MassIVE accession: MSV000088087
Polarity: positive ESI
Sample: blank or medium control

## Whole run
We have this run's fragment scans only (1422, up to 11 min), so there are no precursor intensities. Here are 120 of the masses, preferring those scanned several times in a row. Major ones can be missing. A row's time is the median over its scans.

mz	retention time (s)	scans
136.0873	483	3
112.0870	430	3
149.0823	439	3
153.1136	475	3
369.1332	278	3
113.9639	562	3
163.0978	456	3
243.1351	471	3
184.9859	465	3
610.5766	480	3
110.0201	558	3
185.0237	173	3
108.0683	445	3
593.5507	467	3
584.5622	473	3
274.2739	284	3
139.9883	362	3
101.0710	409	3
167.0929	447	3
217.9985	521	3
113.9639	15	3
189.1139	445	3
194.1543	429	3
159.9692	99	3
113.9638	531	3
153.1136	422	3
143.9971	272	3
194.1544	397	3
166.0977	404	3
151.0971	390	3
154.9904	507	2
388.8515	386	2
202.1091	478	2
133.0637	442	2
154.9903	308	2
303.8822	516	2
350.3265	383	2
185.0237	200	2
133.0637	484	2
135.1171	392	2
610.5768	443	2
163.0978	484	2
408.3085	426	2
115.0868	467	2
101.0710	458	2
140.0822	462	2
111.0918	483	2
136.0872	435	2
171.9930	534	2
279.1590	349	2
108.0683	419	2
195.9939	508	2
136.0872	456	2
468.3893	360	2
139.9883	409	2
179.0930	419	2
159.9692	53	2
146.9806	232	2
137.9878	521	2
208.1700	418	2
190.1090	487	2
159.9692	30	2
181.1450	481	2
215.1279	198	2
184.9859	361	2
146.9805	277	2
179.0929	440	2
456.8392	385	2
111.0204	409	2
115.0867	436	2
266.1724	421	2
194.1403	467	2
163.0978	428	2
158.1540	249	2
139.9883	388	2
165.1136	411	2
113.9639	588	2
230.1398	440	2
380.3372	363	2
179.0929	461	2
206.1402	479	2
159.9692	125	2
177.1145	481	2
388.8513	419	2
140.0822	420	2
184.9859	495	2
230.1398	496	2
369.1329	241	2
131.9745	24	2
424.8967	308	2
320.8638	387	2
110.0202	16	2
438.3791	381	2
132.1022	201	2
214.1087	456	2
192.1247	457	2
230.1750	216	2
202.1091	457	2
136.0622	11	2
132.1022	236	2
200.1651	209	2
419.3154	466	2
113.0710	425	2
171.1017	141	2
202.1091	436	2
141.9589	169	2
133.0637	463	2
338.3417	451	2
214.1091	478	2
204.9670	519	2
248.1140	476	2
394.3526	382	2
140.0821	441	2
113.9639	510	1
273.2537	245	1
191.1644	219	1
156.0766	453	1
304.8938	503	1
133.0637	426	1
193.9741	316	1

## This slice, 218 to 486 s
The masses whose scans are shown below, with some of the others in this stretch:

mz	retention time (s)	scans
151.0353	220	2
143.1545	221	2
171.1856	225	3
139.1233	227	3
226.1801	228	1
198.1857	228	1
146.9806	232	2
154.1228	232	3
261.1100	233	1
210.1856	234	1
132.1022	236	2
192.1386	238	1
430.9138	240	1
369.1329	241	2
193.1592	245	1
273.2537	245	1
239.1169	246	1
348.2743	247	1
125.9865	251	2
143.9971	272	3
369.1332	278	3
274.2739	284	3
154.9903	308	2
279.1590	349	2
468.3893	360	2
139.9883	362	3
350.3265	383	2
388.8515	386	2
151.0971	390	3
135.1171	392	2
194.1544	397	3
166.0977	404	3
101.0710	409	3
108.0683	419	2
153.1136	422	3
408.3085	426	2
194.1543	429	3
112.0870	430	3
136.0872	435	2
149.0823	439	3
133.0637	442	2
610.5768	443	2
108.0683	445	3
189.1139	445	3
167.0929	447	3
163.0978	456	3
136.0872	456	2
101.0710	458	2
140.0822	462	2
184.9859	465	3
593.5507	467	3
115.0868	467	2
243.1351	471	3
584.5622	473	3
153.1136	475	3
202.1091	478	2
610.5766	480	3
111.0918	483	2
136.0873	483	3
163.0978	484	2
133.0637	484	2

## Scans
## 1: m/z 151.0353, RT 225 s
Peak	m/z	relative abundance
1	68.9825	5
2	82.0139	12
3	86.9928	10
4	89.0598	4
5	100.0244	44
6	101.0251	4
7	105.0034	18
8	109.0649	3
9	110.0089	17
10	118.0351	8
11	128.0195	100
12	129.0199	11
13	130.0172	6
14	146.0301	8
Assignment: Probably not a sample metabolite as such: magnesium adduct ion, MgC5H7N2O2+.

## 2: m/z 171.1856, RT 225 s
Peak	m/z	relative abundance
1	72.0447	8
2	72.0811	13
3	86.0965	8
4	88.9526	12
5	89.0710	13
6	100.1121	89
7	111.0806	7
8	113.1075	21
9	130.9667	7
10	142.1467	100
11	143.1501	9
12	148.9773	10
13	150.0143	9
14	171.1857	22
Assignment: C10H23N2+; most likely C10H22N2 as [M+H]+. No structure assigned.
Annotated peaks: m/z 72.0811 C4H10N+ loss of C6H13N; m/z 86.0965 C5H12N+ loss of C5H11N; m/z 100.1121 C6H14N+ loss of C4H9N; m/z 113.1075 C6H13N2+ loss of C4H10; m/z 171.1857 C10H23N2+ (precursor)
Chance of each structure for C10H22N2 [M+H]+: N,N,N',N'-tetraethylethene-1,2-diamine, CCN(C=CN(CC)CC)CC: 15%; none of these: 85%

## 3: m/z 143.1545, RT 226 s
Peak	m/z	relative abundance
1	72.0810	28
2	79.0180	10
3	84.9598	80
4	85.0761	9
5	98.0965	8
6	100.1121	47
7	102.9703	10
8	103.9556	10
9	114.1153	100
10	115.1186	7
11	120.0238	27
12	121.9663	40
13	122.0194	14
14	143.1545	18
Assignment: C8H19N2+; most likely C8H18N2 as [M+H]+. No structure assigned.

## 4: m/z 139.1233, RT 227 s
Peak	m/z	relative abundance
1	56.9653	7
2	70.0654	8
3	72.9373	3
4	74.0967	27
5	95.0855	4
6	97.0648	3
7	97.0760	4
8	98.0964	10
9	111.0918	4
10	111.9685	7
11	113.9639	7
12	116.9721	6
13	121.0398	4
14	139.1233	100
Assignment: Tentative composition C8H15N2+. The call may need more than this one scan.
Annotated peaks: m/z 70.0654 C4H8N+ loss of C4H7N; m/z 74.0967 C4H12N+ loss of C4H3N; m/z 95.0855 C7H11+ loss of CH4N2; m/z 97.0760 C5H9N2+ loss of C3H6; m/z 98.0964 C6H12N+ loss of C2H3N; m/z 111.0918 C6H11N2+ loss of C2H4; m/z 139.1233 C8H15N2+ (precursor)

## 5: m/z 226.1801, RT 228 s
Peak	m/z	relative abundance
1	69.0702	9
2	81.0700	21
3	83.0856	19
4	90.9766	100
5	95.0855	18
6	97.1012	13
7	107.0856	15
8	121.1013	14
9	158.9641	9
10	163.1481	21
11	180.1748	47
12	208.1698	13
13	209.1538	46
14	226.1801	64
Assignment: Tentative composition C13H24NO2+.
Annotated peaks: m/z 69.0702 C5H9+ loss of C8H15NO2; m/z 81.0700 C6H9+ loss of C7H15NO2; m/z 83.0856 C6H11+ loss of C7H13NO2; m/z 95.0855 C7H11+ loss of C6H13NO2; m/z 97.1012 C7H13+ loss of C6H11NO2; m/z 107.0856 C8H11+ loss of C5H13NO2; m/z 121.1013 C9H13+ loss of C4H11NO2; m/z 163.1481 C12H19+ loss of CH5NO2; m/z 180.1748 C12H22N+ loss of CH2O2; m/z 208.1698 C13H22NO+ loss of H2O; m/z 209.1538 C13H21O2+ loss of NH3; m/z 226.1801 C13H24NO2+ (precursor)

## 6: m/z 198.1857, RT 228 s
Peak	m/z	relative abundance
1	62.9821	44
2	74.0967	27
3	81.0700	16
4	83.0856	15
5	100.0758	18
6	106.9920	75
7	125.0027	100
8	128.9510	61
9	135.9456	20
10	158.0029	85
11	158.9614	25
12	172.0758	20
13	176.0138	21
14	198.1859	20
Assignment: The ion is C12H24NO+. This scan alone may not settle the call. Some main peaks are unassigned, so the spectrum may be mixed.

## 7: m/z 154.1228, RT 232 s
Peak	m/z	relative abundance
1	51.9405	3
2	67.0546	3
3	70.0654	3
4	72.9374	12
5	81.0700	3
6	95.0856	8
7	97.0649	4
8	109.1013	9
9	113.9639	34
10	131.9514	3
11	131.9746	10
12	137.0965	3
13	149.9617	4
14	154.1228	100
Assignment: Likely inorganic or metal-containing ion.

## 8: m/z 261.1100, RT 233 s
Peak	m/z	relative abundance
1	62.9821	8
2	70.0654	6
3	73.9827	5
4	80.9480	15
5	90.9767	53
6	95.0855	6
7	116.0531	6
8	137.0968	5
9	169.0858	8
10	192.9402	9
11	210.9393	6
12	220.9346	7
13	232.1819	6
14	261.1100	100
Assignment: Likely inorganic or metal-containing ion.

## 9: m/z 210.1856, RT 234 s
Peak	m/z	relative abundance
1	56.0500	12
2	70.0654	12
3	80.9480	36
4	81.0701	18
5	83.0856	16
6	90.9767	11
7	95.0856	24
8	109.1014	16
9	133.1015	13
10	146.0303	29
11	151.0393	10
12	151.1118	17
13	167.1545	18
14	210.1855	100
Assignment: The ion is C13H24NO+. This scan alone may not settle the call.
Annotated peaks: m/z 56.0500 C3H6N+ loss of C10H18O; m/z 70.0654 C4H8N+ loss of C9H16O; m/z 81.0701 C6H9+ loss of C7H15NO; m/z 83.0856 C6H11+ loss of C7H13NO; m/z 95.0856 C7H11+ loss of C6H13NO; m/z 109.1014 C8H13+ loss of C5H11NO; m/z 133.1015 C10H13+; m/z 151.1118 C10H15O+ loss of C3H9N; m/z 210.1855 C13H24NO+ (precursor)

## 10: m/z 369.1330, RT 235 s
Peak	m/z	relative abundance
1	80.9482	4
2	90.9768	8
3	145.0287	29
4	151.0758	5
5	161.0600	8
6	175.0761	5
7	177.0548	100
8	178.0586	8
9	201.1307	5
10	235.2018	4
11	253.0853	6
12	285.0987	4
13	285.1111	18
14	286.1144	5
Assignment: [M+H]+ of C21H20O6, probably curcumin, COc1cc(C=CC(=O)CC(=O)C=Cc2ccc(O)c(OC)c2)ccc1O.
Annotated peaks: m/z 145.0287 C9H5O2+; m/z 151.0758 C9H11O2+; m/z 161.0600 C10H9O2+; m/z 175.0761 C11H11O2+ loss of C10H10O4; m/z 177.0548 C10H9O3+ feruloyl acylium; m/z 253.0853 C16H13O3+ loss of C5H8O3
Chance of each structure for C21H20O6 [M+H]+: curcumin, COc1cc(C=CC(=O)CC(=O)C=Cc2ccc(O)c(OC)c2)ccc1O: 83%; none of these: 17%

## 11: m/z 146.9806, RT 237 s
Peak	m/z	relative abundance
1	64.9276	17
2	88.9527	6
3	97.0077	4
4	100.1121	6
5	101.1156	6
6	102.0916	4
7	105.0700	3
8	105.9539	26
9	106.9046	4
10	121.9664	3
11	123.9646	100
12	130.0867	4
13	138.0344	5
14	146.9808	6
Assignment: Likely inorganic or metal-containing ion.

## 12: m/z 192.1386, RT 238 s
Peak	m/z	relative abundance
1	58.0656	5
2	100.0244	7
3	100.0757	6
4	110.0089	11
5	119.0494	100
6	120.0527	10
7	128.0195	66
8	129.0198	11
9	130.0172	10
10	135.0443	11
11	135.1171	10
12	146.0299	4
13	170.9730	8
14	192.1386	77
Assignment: The ion is C12H18NO+.

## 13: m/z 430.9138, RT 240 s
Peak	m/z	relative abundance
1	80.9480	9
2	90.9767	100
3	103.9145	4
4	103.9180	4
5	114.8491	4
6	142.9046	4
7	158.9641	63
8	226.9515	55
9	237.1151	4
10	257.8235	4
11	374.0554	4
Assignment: Likely salt cluster ion.

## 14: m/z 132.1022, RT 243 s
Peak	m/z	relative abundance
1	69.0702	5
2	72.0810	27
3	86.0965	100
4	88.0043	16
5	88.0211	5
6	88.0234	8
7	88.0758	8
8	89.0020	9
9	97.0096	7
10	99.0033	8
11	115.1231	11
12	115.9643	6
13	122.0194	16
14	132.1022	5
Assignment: Tentatively Leucine, CC(C)CC(N)C(=O)O or a related isomer (C6H13NO2, [M+H]+). Likely class: Carboxylic acids and derivatives.
Annotated peaks: m/z 69.0702 C5H9+ loss of CH5NO2; m/z 72.0810 C4H10N+ loss of C2H4O2; m/z 86.0965 C5H12N+ loss of CH2O2; m/z 88.0758 C4H10NO+ loss of C2H4O; m/z 132.1022 C6H14NO2+ (precursor)

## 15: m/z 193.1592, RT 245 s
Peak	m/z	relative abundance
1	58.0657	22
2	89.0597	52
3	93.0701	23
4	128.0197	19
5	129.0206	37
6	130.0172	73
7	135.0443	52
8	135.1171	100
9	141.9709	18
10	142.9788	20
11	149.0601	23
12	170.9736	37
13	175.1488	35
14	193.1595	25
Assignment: Losses from the precursor: H2O to 175.1488. Small ions: 135.1171 C10H15+, 93.0701 C7H9+.

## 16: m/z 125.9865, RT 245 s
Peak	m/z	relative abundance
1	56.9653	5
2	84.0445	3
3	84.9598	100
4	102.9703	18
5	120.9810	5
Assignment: Probably not a sample metabolite as such: calcium adduct ion, CaC3H4NO2+.

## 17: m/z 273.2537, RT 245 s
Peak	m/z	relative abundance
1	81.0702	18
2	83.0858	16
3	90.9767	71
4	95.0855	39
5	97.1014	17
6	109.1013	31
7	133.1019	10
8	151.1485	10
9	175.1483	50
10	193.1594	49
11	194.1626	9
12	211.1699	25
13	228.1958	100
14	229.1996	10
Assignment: Losses from the precursor: C2H7N to 228.1958. Small ions: 151.1485 C11H19+, 109.1013 C8H13+, 97.1014 C7H13+, 95.0855 C7H11+, 83.0858 C6H11+, 81.0702 C6H9+.

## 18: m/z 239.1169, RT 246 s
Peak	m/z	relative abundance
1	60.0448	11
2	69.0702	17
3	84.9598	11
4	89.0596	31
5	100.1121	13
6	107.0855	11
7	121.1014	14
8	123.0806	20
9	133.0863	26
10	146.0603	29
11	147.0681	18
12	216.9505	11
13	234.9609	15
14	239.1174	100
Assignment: Tentative composition C15H15N2O+. The call may need more than this one scan.

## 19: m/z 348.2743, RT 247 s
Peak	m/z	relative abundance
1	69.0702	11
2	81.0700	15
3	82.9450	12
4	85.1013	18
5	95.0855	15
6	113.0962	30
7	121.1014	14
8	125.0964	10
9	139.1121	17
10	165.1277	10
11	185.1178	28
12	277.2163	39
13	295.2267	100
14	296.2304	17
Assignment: Tentatively the lipid FA 18:1;O3 (C18H34O5, [M+NH4]+).
Annotated peaks: m/z 69.0702 C5H9+; m/z 81.0700 C6H9+; m/z 85.1013 C6H13+; m/z 95.0855 C7H11+; m/z 113.0962 C7H13O+; m/z 121.1014 C9H13+; m/z 125.0964 C8H13O+; m/z 139.1121 C9H15O+; m/z 165.1277 C11H17O+; m/z 185.1178 C10H17O3+; m/z 277.2163 C18H29O2+; m/z 295.2267 C18H31O3+ loss of 2 H2O + NH3

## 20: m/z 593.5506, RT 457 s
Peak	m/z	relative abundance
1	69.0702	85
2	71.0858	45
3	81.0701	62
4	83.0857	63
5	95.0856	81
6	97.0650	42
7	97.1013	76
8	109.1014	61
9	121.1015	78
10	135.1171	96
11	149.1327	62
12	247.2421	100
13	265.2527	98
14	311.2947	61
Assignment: The ion is C38H73O4+. Likely class: Fatty Acyls.
Annotated peaks: m/z 69.0702 C5H9+; m/z 71.0858 C5H11+; m/z 81.0701 C6H9+; m/z 83.0857 C6H11+; m/z 95.0856 C7H11+; m/z 97.0650 C6H9O+; m/z 97.1013 C7H13+; m/z 109.1014 C8H13+; m/z 121.1015 C9H13+; m/z 135.1171 C10H15+; m/z 149.1327 C11H17+; m/z 247.2421 C18H31+; m/z 265.2527 C18H33O+; m/z 311.2947 C20H39O2+

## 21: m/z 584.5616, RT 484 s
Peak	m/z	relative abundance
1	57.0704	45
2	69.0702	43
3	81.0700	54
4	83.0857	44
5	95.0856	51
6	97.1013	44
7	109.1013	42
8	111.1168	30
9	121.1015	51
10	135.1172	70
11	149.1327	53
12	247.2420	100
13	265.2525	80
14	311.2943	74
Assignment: C36H74NO4+; most likely C36H70O4 as [M+NH4]+. No structure assigned. Likely class: Fatty Acyls.
Annotated peaks: m/z 57.0704 C4H9+; m/z 69.0702 C5H9+; m/z 81.0700 C6H9+; m/z 83.0857 C6H11+; m/z 95.0856 C7H11+; m/z 97.1013 C7H13+; m/z 109.1013 C8H13+; m/z 111.1168 C8H15+; m/z 121.1015 C9H13+; m/z 135.1172 C10H15+; m/z 149.1327 C11H17+; m/z 247.2420 C18H31+; m/z 265.2525 C18H33O+; m/z 311.2943 C20H39O2+

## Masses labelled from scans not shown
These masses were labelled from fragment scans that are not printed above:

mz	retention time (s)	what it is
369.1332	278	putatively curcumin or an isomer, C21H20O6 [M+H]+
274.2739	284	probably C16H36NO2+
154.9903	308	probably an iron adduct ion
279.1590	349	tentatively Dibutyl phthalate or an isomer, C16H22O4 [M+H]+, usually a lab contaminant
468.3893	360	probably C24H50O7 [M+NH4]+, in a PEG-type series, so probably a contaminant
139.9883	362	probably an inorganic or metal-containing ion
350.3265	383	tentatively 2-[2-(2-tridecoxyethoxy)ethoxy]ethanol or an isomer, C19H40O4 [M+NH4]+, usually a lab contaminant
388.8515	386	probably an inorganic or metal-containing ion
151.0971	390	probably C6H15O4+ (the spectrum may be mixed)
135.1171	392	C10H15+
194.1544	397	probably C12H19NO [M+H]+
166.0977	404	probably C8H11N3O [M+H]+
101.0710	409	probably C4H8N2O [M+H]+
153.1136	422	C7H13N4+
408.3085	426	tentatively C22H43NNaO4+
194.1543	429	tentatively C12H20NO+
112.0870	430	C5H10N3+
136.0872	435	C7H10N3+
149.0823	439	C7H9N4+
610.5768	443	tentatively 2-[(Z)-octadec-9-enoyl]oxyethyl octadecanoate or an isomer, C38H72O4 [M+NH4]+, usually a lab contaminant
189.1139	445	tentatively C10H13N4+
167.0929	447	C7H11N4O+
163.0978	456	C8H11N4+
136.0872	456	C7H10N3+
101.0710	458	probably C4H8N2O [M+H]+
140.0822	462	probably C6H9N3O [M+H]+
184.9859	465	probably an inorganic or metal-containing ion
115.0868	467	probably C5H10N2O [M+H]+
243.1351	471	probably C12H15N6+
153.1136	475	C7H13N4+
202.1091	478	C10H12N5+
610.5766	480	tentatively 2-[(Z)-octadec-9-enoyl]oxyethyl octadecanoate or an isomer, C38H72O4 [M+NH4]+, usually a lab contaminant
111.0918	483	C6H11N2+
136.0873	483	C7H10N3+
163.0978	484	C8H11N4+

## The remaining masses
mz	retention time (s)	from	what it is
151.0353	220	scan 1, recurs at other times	probably a magnesium adduct ion (perhaps background, or a peak's tail)
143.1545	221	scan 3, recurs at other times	probably C8H18N2 [M+H]+ (perhaps background, or a peak's tail)
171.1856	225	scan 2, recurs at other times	probably C10H22N2 [M+H]+ (perhaps background, or a peak's tail)
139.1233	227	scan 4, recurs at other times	tentatively C8H15N2+ (perhaps background, or a peak's tail)
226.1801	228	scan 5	tentatively C13H24NO2+
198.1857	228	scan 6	probably C12H24NO+ (the spectrum may be mixed)
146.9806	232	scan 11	probably an inorganic or metal-containing ion
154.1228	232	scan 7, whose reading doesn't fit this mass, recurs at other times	not assigned (perhaps background, or a peak's tail)
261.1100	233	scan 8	probably an inorganic or metal-containing ion
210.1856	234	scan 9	probably C13H24NO+
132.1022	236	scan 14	tentatively Leucine or an isomer, C6H13NO2 [M+H]+
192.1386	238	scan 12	probably C12H18NO+
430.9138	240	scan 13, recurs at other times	probably a salt cluster ion (perhaps background, or a peak's tail)
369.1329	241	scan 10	likely curcumin, C21H20O6 [M+H]+
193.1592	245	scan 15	not assigned
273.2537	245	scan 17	not assigned
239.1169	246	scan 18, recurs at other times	tentatively C15H15N2O+ (perhaps background, or a peak's tail)
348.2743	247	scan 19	tentatively FA 18:1;O3, C18H34O5 [M+NH4]+
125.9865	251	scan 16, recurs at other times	probably a calcium adduct ion (perhaps background, or a peak's tail)
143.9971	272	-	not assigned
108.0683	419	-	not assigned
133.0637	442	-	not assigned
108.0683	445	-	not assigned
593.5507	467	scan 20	C38H73O4+
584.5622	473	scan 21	probably C36H70O4 [M+NH4]+
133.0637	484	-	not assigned